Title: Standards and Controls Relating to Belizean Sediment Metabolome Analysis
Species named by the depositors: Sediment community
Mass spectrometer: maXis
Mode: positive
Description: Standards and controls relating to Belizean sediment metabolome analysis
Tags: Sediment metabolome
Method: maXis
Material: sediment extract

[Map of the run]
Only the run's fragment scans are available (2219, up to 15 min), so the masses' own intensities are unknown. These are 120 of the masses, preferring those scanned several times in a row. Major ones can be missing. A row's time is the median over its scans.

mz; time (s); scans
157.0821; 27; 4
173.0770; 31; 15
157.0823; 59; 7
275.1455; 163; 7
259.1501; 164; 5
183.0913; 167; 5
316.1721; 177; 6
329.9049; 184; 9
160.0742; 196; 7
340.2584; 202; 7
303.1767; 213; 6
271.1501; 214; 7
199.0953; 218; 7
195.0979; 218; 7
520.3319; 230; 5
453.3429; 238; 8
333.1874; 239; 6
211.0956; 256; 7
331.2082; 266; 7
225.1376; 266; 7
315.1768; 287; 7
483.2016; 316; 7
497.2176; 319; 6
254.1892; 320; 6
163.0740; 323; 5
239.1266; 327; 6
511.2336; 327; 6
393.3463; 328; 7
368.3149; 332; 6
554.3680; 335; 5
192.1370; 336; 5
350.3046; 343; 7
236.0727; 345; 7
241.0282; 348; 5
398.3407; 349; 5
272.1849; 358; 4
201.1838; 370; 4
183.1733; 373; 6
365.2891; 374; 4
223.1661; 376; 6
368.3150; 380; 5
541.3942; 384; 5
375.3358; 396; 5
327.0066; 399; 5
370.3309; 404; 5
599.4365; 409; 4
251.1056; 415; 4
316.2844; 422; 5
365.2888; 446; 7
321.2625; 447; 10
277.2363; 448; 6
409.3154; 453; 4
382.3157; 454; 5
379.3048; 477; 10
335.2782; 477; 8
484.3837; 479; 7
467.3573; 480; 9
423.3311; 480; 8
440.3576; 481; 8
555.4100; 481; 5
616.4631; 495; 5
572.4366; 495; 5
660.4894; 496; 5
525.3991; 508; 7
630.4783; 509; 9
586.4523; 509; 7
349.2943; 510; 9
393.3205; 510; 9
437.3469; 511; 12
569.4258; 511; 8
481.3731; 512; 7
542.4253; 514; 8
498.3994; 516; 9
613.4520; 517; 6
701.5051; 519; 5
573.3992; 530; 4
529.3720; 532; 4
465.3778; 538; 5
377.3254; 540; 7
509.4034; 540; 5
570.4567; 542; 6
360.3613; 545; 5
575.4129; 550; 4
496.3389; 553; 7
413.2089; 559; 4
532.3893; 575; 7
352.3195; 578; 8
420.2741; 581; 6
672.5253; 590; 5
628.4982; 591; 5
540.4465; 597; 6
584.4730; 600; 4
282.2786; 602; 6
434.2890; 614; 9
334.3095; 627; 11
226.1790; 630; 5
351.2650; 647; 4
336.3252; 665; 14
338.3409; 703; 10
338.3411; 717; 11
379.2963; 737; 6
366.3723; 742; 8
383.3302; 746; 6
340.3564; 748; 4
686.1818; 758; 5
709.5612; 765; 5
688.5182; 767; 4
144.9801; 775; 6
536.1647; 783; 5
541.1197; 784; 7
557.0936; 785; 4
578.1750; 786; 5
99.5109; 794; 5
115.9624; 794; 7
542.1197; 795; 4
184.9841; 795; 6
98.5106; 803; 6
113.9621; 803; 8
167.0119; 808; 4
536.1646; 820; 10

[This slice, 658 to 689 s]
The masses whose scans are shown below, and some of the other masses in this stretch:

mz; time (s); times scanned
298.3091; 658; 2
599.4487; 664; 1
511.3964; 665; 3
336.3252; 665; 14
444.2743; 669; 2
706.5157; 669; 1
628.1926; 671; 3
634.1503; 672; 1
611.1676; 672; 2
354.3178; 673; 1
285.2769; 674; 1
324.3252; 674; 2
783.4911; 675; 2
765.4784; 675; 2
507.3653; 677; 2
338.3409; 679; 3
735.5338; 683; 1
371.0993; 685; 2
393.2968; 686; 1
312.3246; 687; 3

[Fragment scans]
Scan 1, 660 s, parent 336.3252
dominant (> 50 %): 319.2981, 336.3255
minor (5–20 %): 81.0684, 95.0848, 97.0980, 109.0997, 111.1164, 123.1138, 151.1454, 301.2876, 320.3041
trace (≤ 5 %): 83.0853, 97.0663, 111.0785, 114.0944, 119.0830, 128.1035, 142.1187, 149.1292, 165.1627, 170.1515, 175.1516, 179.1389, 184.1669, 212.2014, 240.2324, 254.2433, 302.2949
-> Composition C22H42NO+; not identified further. Confidence 1.00.
Peak formulas, by exact mass:
- 336.3255 C22H42NO+ precursor
- 319.2981 C22H39O+ loss of NH3
- 301.2876 C22H37+ loss of H2O + NH3
- 165.1627 C12H21+
- 111.1164 C8H15+
- 109.0997 C8H13+
- 95.0848 C7H11+
- 83.0853 C6H11+
- 81.0684 C6H9+

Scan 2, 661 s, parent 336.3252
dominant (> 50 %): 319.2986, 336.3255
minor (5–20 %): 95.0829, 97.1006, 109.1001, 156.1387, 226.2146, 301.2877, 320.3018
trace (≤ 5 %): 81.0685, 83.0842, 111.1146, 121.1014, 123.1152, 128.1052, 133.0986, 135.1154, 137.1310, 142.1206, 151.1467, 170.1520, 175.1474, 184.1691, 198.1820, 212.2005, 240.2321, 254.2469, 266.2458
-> Composition C22H42NO+; not identified further. Confidence 0.94.
Peak formulas, by exact mass:
- 336.3255 C22H42NO+ precursor
- 319.2986 C22H39O+ loss of NH3
- 301.2877 C22H37+ loss of H2O + NH3
- 266.2458 C17H32NO+ loss of C5H10
- 254.2469 C16H32NO+ loss of C6H10
- 226.2146 C14H28NO+
- 184.1691 C11H22NO+
- 175.1474 C13H19+
- 170.1520 C10H20NO+
- 151.1467 C11H19+
- 137.1310 C10H17+
- 135.1154 C10H15+
- 128.1052 C7H14NO+
- 123.1152 C9H15+
- 109.1001 C8H13+
- 97.1006 C7H13+
- 83.0842 C6H11+
- 81.0685 C6H9+

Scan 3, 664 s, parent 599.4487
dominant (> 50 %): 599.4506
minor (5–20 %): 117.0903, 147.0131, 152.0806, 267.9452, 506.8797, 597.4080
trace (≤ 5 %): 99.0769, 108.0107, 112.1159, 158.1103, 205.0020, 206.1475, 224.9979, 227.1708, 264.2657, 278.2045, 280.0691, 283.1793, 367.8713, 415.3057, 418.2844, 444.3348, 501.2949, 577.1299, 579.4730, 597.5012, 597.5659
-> By mass alone: 152.0806 C7H10N3O+, 117.0903 C6H13O2+. No confident formula. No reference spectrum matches.

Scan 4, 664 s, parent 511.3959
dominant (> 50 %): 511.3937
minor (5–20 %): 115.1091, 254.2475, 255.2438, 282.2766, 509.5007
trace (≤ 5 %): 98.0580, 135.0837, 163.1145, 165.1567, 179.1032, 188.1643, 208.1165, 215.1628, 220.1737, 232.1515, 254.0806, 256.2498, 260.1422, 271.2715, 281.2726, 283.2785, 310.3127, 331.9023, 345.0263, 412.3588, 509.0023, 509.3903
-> Tentative composition C28H56NaO6+. This ion alone may not settle the call.

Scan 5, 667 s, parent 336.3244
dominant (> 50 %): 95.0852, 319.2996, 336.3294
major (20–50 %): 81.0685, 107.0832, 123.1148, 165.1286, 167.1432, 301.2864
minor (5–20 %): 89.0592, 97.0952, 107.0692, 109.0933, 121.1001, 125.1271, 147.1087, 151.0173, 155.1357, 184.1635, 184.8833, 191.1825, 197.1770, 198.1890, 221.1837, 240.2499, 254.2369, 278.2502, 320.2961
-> Losses from the precursor: H2O + NH3 to 301.2864. By mass alone: 121.1001 C9H13+, 107.0692 C4H11O3+, 95.0852 C7H11+, 89.0592 C4H9O2+. Possible markers: 89.0592 (polyethylene glycol unit). No confident formula. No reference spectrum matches.

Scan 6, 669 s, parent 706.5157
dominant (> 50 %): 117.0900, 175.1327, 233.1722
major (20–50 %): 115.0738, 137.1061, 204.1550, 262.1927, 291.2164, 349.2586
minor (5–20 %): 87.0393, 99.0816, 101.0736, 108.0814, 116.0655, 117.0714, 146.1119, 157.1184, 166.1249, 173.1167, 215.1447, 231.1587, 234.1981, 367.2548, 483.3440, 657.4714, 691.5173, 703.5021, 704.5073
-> By mass alone: 173.1167 C9H17O3+, 137.1061 C8H13N2+, 117.0900 C6H13O2+. No confident formula. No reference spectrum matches.

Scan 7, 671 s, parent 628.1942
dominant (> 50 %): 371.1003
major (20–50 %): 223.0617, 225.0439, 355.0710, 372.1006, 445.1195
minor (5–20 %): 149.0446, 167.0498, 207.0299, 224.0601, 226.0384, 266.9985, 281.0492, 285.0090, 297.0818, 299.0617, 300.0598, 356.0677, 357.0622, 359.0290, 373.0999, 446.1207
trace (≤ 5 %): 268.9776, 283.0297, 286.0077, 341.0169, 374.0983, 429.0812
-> Likely siloxane background ion. Confidence 0.95.

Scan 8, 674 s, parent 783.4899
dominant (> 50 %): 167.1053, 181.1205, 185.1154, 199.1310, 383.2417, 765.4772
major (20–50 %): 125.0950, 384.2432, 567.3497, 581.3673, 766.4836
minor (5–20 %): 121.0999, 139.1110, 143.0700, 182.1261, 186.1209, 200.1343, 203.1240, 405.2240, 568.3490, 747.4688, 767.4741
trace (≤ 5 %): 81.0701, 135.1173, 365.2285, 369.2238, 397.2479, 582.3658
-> Losses from the precursor: H2O to 765.4772. By mass alone: 139.1110 C9H15O+, 125.0950 C8H13O+, 121.0999 C9H13+. No confident formula. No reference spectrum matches.

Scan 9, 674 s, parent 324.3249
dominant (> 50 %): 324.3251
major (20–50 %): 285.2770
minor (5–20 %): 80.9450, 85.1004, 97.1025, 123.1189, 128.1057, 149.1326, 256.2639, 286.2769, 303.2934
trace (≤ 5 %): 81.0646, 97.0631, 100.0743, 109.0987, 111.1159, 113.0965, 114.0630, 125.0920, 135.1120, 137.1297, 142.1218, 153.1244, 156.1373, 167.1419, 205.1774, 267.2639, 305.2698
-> By mass alone: 167.1419 C11H19O+, 156.1373 C9H18NO+, 142.1218 C8H16NO+, 111.1159 C8H15+, 85.1004 C6H13+. No confident formula. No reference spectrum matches.

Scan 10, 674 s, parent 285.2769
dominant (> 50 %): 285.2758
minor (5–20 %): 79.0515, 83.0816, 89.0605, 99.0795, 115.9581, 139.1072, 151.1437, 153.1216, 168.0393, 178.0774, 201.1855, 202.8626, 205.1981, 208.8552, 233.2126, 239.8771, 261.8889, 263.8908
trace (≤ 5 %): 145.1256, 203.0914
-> Composition C18H37O2+; not identified further. This scan alone may not settle the call.

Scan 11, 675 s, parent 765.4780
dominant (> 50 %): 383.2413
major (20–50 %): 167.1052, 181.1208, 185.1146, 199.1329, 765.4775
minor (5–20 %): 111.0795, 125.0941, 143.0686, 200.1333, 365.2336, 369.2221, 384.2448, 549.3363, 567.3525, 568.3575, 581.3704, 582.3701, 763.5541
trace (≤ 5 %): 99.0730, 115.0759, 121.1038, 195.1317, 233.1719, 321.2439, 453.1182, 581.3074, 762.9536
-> Composition C42H69O12+; not identified further. Confidence 0.99. Likely class: Macrolides and analogues.
Peak formulas, by exact mass:
- 765.4775 C42H69O12+ precursor
- 549.3363 C31H49O8+
- 383.2413 C21H35O6+
- 181.1208 C11H17O2+
- 167.1052 C10H15O2+
- 143.0686 C7H11O3+
- 111.0795 C7H11O+

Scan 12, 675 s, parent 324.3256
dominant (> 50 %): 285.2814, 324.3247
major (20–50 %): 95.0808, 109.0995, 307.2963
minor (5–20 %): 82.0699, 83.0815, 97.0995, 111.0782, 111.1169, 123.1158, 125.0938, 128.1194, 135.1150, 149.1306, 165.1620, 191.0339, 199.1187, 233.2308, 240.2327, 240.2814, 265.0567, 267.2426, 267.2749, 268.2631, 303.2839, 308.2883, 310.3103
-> Tentative composition C21H42NO+.

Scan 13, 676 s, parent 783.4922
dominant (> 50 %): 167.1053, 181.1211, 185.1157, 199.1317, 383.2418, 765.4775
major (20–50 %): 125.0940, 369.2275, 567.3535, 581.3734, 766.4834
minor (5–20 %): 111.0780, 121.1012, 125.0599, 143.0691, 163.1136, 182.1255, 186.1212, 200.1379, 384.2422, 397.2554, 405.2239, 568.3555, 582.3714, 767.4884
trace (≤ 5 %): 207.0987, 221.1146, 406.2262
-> Losses from the precursor: H2O to 765.4775. By mass alone: 143.0691 C7H11O3+. No confident formula. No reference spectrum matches.

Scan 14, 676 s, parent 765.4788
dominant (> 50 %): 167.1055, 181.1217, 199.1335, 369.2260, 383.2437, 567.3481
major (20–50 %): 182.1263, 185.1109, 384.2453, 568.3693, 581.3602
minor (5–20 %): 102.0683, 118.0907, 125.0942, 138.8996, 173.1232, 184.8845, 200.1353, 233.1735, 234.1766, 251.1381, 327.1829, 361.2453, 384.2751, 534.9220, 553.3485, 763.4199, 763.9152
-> Composition C42H69O12+; not identified further.

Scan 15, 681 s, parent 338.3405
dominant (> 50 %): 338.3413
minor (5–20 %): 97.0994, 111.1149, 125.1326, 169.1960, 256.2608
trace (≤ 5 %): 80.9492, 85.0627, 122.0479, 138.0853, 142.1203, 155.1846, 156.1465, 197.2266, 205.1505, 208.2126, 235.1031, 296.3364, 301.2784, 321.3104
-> Tentative composition C22H44NO+. This scan alone may not settle the call.

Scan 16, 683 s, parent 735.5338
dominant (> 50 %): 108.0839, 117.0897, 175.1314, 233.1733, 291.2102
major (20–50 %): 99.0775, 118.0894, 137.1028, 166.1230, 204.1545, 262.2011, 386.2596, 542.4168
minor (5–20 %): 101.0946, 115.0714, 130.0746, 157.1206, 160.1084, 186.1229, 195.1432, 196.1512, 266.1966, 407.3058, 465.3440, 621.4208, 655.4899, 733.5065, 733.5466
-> No confident formula. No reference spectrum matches.

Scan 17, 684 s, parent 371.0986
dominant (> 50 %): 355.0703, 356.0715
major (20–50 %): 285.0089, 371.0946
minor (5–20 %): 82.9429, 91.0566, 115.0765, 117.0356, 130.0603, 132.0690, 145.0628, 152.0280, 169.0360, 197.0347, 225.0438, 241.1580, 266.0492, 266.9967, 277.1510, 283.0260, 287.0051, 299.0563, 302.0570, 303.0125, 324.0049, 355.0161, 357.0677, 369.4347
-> Likely siloxane background ion. This scan alone may not settle the call. Confidence 0.93.

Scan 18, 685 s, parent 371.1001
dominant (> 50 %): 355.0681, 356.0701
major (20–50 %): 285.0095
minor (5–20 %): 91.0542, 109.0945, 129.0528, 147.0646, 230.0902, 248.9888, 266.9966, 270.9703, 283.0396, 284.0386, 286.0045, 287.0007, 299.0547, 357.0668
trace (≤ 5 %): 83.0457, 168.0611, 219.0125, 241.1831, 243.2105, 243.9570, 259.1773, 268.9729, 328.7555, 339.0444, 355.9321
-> Likely siloxane background ion. Confidence 0.95.

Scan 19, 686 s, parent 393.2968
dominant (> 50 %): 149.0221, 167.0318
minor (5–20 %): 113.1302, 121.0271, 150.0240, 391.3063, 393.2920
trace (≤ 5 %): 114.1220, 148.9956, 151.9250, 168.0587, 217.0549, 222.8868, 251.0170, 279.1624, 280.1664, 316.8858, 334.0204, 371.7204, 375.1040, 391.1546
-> Composition C22H42NaO4+; not identified further. This ion alone may not settle the call.

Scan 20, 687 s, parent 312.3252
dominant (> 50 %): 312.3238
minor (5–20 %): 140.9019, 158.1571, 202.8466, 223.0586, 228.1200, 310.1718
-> Tentative composition C20H42NO+. This scan alone may not settle the call.

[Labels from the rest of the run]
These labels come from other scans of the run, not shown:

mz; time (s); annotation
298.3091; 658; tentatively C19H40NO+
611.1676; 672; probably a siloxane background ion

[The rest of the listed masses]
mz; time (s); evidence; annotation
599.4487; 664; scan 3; no label
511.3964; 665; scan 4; tentatively C28H56NaO6+
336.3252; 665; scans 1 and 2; C22H42NO+
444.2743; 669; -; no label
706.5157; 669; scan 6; no label
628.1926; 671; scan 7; probably a siloxane background ion
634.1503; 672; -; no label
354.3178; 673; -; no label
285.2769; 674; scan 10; probably C18H37O2+
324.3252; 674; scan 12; tentatively C21H42NO+
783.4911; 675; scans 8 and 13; no label
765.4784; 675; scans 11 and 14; C42H69O12+
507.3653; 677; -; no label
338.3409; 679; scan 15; tentatively C22H44NO+
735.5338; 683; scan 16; no label
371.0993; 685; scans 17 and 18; probably a siloxane background ion
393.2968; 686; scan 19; probably C22H42NaO4+
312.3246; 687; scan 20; tentatively C20H42NO+